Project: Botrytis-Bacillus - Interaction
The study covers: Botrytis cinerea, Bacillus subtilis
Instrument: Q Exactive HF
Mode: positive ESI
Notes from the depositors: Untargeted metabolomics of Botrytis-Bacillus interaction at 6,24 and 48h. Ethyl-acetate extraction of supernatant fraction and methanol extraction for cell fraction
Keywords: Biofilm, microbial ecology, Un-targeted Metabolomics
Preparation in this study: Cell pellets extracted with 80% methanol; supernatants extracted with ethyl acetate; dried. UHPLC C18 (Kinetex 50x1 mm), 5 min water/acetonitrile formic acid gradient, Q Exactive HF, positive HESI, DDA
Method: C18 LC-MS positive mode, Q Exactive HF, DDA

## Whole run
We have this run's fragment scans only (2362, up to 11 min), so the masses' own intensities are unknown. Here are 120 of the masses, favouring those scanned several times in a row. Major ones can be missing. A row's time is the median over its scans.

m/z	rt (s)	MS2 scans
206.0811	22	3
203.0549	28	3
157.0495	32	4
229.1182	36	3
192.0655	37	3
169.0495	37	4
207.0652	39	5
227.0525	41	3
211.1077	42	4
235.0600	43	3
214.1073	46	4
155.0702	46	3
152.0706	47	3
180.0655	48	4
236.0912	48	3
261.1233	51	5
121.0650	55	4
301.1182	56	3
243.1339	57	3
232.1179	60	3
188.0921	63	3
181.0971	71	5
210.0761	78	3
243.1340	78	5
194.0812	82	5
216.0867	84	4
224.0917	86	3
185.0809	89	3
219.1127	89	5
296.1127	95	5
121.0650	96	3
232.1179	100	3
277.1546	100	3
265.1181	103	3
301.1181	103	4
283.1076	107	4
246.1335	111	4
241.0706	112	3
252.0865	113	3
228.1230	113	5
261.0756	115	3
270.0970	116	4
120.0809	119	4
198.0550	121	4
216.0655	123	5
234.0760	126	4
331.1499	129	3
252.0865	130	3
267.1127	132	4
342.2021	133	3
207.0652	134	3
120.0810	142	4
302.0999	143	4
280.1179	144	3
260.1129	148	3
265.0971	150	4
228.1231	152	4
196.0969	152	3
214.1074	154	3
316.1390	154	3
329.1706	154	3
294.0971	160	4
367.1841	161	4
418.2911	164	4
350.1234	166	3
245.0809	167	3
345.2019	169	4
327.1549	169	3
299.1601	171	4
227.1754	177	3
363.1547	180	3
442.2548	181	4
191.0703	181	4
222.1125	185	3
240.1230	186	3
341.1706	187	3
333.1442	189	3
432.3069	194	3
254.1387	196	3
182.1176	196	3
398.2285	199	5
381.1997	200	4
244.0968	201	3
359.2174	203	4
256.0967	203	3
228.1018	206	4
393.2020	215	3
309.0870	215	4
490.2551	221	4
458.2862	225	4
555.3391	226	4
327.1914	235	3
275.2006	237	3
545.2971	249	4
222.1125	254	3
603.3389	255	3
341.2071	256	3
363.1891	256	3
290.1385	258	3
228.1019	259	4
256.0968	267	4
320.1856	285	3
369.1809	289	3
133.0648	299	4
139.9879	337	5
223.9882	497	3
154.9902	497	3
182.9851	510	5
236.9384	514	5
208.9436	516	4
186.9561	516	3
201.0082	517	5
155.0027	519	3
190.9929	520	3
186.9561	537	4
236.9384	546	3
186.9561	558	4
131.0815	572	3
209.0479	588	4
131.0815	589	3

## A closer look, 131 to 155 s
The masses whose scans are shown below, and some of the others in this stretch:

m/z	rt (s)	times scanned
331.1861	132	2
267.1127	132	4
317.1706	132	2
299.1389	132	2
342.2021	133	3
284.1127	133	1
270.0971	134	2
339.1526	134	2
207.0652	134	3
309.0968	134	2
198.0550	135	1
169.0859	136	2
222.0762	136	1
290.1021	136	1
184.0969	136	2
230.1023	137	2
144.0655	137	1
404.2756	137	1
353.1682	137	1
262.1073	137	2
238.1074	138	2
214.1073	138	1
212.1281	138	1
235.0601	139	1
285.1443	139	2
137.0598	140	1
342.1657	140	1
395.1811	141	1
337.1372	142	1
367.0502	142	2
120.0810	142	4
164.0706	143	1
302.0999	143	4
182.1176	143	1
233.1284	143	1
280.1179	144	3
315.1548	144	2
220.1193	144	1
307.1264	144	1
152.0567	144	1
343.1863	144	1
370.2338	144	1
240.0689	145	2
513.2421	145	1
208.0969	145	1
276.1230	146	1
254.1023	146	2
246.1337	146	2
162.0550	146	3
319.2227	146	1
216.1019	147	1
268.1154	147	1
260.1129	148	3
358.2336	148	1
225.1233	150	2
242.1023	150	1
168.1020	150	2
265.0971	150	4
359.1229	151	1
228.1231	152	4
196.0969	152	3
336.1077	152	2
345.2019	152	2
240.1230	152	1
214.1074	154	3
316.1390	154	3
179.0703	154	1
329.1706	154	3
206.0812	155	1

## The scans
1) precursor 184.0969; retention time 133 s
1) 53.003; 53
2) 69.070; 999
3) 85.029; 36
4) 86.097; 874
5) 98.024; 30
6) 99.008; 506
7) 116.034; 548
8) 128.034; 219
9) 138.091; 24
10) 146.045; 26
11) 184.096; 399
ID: Composition C9H14NO3+; not identified further. May be an in-source fragment.

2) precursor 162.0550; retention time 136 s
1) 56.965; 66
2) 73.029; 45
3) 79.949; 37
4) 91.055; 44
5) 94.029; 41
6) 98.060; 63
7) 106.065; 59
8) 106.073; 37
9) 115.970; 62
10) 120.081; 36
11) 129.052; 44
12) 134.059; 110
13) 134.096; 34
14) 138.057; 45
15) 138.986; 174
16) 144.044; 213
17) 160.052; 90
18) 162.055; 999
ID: Mass differences fit H2O to 144.044, CO to 134.059. Assigned ions: 144.044 C9H6NO+, 106.065 C7H8N+, 73.029 C3H5O2+. Composition C9H8NO2+; not identified further.

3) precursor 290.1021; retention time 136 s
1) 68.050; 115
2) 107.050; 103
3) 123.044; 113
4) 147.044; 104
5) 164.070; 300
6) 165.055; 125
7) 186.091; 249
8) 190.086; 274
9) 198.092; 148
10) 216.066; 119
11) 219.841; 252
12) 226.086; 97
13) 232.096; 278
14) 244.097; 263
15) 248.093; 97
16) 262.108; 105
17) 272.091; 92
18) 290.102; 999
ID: Fragments: 244.097 C14H14NO3+, 190.086 C11H12NO2+, 186.091 C12H12NO+, 164.070 C9H10NO2+. Composition C15H16NO5+; not identified further.

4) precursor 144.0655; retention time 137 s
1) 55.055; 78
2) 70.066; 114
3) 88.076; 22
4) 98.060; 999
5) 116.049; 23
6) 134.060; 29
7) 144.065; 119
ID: Composition C6H10NO3+; not identified further. Class: Carboxylic acids and derivatives.

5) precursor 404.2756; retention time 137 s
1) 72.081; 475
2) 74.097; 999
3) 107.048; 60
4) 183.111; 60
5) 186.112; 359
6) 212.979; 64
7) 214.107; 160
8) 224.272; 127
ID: Fragments with one fitting formula: 74.097 C4H12N+, 72.081 C4H10N+. No formula scored well. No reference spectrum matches.

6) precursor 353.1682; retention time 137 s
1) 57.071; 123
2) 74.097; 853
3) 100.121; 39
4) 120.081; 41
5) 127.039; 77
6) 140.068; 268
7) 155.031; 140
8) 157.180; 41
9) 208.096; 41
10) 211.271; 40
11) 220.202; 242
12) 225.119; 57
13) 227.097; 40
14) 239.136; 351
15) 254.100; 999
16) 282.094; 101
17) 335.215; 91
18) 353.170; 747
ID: C15H26N2NaO6+; most likely C15H26N2O6 as [M+Na]+. No structure assigned. Class: Carboxylic acids and derivatives. Another ion of the same compound would help confirm this.

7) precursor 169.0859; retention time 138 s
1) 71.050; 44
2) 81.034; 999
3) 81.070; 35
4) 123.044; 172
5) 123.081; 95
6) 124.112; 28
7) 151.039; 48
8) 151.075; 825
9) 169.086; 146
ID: Assigned ions: 151.075 C9H11O2+, 123.044 C7H7O2+, 81.034 C5H5O+. C9H13O3+; most likely C9H12O3 as [M+H]+. No structure assigned.
Possible structures for C9H12O3 [M+H]+ (probability):
Furfuryl butyrate, CCCC(=O)OCc1ccco1 (0.34)
other (0.66)

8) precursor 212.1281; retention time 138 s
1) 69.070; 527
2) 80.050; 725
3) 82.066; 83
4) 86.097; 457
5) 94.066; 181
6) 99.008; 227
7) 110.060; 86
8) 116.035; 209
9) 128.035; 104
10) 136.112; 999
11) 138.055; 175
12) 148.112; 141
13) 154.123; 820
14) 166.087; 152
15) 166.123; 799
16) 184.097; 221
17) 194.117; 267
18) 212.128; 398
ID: Peaks explained: 166.123 C10H16NO+, 154.123 C9H16NO+, 136.112 C9H14N+, 80.050 C5H6N+. C11H18NO3+; most likely C11H17NO3 as [M+H]+. No structure assigned.

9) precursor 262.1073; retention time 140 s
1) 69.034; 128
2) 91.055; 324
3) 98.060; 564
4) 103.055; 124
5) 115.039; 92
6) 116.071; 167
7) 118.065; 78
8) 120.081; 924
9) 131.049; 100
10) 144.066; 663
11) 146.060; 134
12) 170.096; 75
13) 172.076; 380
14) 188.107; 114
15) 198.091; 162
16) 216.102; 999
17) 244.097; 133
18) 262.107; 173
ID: Fragment formulas: 216.102 C13H14NO2+, 144.066 C6H10NO3+, 120.081 C8H10N+. Composition C14H16NO4+; not identified further. Class: Carboxylic acids and derivatives.

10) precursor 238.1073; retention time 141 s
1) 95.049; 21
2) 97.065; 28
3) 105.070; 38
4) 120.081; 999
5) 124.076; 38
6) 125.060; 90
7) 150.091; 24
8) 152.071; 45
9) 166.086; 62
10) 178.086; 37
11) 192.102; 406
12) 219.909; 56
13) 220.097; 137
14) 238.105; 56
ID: C12H16NO4+; most likely C12H15NO4 as [M+H]+. No structure assigned. Class: Carboxylic acids and derivatives.
Possible structures for C12H15NO4 [M+H]+ (probability):
N-lactoyl-phenylalanine, CC(O)C(=O)NC(Cc1ccccc1)C(=O)O (0.27)
other (0.73)

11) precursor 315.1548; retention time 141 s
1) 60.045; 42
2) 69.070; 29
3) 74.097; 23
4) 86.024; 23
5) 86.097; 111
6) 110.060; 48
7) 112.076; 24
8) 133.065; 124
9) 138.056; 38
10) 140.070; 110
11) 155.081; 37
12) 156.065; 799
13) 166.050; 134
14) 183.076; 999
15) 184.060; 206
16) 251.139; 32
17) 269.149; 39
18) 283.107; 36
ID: Peaks explained: 184.060 C8H10NO4+, 183.076 C8H11N2O3+, 156.065 C7H10NO3+. Tentative composition C14H23N2O6+.

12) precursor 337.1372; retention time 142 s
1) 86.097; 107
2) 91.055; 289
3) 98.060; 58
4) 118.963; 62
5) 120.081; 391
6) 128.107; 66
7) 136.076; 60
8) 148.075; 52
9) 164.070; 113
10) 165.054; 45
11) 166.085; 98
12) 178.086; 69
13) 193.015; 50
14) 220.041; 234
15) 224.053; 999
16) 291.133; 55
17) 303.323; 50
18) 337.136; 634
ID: Tentative composition C14H22N2NaO6+. Another ion of the same compound would help confirm this.

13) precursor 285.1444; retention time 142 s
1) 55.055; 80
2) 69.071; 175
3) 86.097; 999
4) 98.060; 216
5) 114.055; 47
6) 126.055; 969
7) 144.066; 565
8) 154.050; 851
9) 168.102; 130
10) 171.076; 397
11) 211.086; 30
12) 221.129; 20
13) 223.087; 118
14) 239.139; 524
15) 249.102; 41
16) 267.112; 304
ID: Assigned product ions: 154.050 C7H8NO3+, 144.066 C6H10NO3+, 126.055 C6H8NO2+, 86.097 C5H12N+. Tentative composition C13H21N2O5+.
Possible structures for C13H20N2O5 [M+H]+ (probability):
CCC(C)C(NC(=O)CCN1C(=O)CCC1=O)C(=O)O (0.06)
CCC(C)C(NC(=O)C(C)N1C(=O)CCC1=O)C(=O)O (0.04)
other (0.90)

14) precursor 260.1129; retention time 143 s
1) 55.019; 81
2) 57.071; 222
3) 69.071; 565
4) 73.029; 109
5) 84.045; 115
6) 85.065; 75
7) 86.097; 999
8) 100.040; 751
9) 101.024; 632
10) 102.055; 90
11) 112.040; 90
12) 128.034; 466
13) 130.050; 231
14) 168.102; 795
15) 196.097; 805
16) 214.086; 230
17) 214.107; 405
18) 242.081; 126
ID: Assigned product ions: 196.097 C10H14NO3+, 168.102 C9H14NO2+, 101.024 C4H5O3+, 100.040 C4H6NO2+, 86.097 C5H12N+, 69.071 C5H9+. C11H18NO6+; most likely C11H17NO6 as [M+H]+. No structure assigned. Class: Carboxylic acids and derivatives.
Possible structures for C11H17NO6 [M+H]+ (probability):
CCC(C)C(NC(=O)C(=O)CCC(=O)O)C(=O)O (in silico) (0.19)
other (0.81)

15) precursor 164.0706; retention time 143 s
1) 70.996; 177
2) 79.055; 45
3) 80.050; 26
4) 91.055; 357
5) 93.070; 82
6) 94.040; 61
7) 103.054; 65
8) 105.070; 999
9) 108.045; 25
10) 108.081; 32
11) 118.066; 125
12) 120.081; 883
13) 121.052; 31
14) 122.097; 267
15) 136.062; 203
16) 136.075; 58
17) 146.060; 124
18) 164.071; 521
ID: Composition C9H10NO2+; not identified further.

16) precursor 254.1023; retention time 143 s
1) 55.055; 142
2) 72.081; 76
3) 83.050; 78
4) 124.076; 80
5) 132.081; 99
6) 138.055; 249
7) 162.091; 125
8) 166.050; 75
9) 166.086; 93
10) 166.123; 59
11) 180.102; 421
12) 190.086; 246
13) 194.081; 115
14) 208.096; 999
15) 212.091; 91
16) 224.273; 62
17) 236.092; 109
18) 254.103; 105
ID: Fragment formulas: 208.096 C11H14NO3+, 180.102 C10H14NO2+, 138.055 C7H8NO2+. C12H16NO5+; most likely C12H15NO5 as [M+H]+. No structure assigned.

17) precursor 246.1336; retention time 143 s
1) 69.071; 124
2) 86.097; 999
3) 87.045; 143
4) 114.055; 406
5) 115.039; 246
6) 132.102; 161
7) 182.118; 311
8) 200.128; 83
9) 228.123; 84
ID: Level 3: related to the [M+H]+ ion of 2-(3-carboxypropanoylamino)-3-methylpentanoic acid, CCC(C)C(NC(=O)CCC(=O)O)C(=O)O, with +CH2 (+14.0157 Da). (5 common, 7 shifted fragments) Ion C11H20NO5+, neutral C11H19NO5. Reads as one more CH2 (methylated form or homolog).

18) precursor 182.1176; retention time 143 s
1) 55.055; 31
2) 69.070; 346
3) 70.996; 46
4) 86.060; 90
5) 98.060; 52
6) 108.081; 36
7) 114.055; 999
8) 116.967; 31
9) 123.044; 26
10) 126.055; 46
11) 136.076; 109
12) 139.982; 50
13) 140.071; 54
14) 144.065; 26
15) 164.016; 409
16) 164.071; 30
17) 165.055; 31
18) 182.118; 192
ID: Composition C10H16NO2+; not identified further.
Possible structures for C10H15NO2 [M+H]+ (probability):
3-methyl-1-(3-methylbut-2-enyl)pyrrolidine-2,5-dione, CC(C)=CCN1C(=O)CC(C)C1=O (0.13)
3-methyl-1-pent-2-enylpyrrolidine-2,5-dione, CCC=CCN1C(=O)CC(C)C1=O (0.07)
1-pent-4-enylpiperidine-2,6-dione, C=CCCCN1C(=O)CCCC1=O (0.05)
other (0.75)

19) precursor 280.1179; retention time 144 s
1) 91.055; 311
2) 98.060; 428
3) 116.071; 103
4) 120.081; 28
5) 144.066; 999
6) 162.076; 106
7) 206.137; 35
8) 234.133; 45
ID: Fragments: 144.066 C6H10NO3+, 98.060 C5H8NO+. C14H18NO5+; most likely C14H17NO5 as [M+H]+. No structure assigned. Class: Carboxylic acids and derivatives.
Possible structures for C14H17NO5 [M+H]+ (probability):
2-[(2-phenylacetyl)amino]hexanedioic acid, O=C(O)CCCC(NC(=O)Cc1ccccc1)C(=O)O (0.16)
5-[[(1S)-1-carboxy-2-phenylethyl]amino]-5-oxopentanoic acid, O=C(O)CCCC(=O)NC(Cc1ccccc1)C(=O)O (0.03)
other (0.81)

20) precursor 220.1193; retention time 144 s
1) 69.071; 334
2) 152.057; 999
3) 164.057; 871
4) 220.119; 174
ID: Composition C10H14N5O+; not identified further.

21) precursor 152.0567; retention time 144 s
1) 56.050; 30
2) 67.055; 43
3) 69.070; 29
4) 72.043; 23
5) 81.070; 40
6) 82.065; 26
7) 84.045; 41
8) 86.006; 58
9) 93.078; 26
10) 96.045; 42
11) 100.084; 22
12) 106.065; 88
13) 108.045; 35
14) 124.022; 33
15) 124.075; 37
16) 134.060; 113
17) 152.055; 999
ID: Fragments with one fitting formula: 108.045 C6H6NO+, 106.065 C7H8N+, 96.045 C5H6NO+, 84.045 C4H6NO+, 82.065 C5H8N+. Possible markers: 84.045 (glutamate or glutamine fragment). No formula scored well. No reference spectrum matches.

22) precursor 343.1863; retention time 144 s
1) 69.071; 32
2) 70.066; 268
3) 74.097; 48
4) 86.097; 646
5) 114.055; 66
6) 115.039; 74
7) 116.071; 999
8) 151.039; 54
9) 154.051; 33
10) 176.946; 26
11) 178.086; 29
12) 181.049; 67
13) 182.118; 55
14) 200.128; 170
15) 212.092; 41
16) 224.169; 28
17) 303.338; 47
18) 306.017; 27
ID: C16H27N2O6+; most likely C16H26N2O6 as [M+H]+. No structure assigned. Class: Carboxylic acids and derivatives.
Possible structures for C16H26N2O6 [M+H]+ (probability):
CCC(C)C(NC(=O)CCCC(=O)O)C(=O)N1CCCC1C(=O)O (in silico) (0.12)
other (0.88)

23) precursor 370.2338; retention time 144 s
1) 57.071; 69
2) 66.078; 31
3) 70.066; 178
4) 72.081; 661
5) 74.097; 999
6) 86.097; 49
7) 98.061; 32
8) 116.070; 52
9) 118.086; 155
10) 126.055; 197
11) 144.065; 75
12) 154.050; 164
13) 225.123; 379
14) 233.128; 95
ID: Tentative composition C18H32N3O5+. Another ion of the same compound would help confirm this.

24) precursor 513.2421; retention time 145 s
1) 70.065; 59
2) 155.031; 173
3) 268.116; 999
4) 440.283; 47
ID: Appears at about the same time as scan 17, and the two masses fit one molecule, C11H19NO5, as [M+H]+ there and [2M+Na]+ here. That would make the ion C22H38N2NaO10+.

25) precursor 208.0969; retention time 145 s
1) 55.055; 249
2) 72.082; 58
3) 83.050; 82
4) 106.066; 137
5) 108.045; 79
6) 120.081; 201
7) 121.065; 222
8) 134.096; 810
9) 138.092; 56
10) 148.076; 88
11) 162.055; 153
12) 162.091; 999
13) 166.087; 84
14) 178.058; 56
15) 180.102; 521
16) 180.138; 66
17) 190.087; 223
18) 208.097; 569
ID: Composition C11H14NO3+; not identified further.

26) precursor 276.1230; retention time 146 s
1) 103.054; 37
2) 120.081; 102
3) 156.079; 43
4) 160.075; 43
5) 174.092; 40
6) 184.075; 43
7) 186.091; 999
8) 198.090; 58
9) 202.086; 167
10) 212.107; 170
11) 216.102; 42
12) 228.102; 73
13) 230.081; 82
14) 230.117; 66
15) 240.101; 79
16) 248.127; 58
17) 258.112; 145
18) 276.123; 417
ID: Assigned ions: 212.107 C14H14NO+, 186.091 C12H12NO+. Composition C15H18NO4+; not identified further.

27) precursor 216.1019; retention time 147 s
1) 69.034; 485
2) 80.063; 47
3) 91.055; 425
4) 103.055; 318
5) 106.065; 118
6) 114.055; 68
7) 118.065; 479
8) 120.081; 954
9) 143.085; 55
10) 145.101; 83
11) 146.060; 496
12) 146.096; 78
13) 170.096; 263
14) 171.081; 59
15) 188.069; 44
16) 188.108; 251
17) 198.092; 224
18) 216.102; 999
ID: Composition C13H14NO2+; not identified further.

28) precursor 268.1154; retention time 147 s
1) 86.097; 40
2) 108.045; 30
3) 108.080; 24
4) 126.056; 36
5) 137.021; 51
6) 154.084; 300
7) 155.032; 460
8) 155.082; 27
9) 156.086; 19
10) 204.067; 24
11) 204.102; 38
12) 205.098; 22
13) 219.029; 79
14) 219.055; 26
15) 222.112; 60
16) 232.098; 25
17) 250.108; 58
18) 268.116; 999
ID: Elutes with scan 17, and together they fit one molecule, C11H19NO5, as [M+H]+ there and [M+Na]+ here. That would make the ion C11H19NNaO5+.

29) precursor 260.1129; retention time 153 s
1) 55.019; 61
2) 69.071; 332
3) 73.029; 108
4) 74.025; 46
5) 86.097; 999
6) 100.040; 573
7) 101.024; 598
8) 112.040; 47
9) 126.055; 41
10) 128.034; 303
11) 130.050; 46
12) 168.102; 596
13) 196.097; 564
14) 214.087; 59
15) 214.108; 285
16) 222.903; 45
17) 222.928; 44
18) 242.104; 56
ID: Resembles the [M+H]+ spectrum of 2-(3-carboxypropanoylamino)-3-methylpentanoic acid (CCC(C)C(NC(=O)CCC(=O)O)C(=O)O, m/z 232.1179); the precursor differs by +CO. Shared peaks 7, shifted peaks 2. So [M+H]+ of C11H17NO6. The scaffold is a hypothesis.

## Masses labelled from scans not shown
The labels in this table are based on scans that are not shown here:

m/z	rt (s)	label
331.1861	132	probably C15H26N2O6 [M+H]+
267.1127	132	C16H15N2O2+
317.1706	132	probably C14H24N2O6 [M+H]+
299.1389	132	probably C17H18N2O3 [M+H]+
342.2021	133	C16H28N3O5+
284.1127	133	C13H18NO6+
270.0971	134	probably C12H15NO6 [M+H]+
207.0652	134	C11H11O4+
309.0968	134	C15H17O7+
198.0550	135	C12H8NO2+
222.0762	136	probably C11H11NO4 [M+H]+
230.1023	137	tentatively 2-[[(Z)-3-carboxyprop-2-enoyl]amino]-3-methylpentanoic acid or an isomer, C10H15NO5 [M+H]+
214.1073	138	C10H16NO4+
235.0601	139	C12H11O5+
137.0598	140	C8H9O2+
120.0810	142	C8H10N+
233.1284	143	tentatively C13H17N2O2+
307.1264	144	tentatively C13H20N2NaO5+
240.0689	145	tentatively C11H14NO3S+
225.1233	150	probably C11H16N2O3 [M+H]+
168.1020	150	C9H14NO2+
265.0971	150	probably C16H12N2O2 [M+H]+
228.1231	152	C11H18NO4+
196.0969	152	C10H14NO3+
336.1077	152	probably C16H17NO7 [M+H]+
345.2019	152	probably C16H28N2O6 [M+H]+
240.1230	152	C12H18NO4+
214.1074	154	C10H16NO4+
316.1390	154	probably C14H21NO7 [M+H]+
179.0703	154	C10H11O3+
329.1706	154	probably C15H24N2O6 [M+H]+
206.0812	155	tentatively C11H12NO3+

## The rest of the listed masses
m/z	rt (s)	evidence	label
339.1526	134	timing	probably [M+Na]+ of the molecule that gives 317.1706 (C14H24N2O6)
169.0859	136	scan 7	probably C9H12O3 [M+H]+
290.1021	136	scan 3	C15H16NO5+
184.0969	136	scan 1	C9H14NO3+
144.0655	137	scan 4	C6H10NO3+
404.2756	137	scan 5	unknown
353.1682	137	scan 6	probably C15H26N2O6 [M+Na]+
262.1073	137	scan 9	C14H16NO4+
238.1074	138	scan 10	probably C12H15NO4 [M+H]+
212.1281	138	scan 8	probably C11H17NO3 [M+H]+
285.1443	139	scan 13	tentatively C13H21N2O5+
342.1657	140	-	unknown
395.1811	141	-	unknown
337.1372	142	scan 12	tentatively C14H22N2NaO6+
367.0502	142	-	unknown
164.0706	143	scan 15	C9H10NO2+
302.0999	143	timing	probably [M+Na]+ of the molecule that gives 280.1179 (C14H17NO5)
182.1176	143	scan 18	C10H16NO2+
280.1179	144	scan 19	probably C14H17NO5 [M+H]+
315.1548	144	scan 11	tentatively C14H23N2O6+
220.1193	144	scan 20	C10H14N5O+
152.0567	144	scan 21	unknown
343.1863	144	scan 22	probably C16H26N2O6 [M+H]+
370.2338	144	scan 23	tentatively C18H32N3O5+
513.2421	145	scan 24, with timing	probably [2M+Na]+ of the molecule that gives 246.1337 (C11H19NO5)
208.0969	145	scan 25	C11H14NO3+
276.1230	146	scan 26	C15H18NO4+
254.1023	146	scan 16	probably C12H15NO5 [M+H]+
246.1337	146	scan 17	probably C11H19NO5 [M+H]+
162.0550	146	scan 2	probably C9H8NO2+
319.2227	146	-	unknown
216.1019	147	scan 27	C13H14NO2+
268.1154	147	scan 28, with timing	probably [M+Na]+ of the molecule that gives 246.1337 (C11H19NO5)
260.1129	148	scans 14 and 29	probably C11H17NO6 [M+H]+
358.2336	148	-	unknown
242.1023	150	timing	probably [M+H-H2O]+ of the molecule that gives 260.1129 (C11H17NO6)
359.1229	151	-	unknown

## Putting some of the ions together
- At 132 s, 2 masses probably come from one molecule, C14H24N2O6: 317.1706 [M+H]+ and 339.1526 [M+Na]+.
- At 144 s, 2 masses probably come from one molecule, C14H17NO5: 280.1179 [M+H]+ and 302.0999 [M+Na]+.
- At 146 s, 3 masses probably come from one molecule, C11H19NO5: 246.1337 [M+H]+, 268.1154 [M+Na]+ and 513.2421 [2M+Na]+.
- At 148 s, 2 masses probably come from one molecule, C11H17NO6: 260.1129 [M+H]+ and 242.1023 [M+H-H2O]+.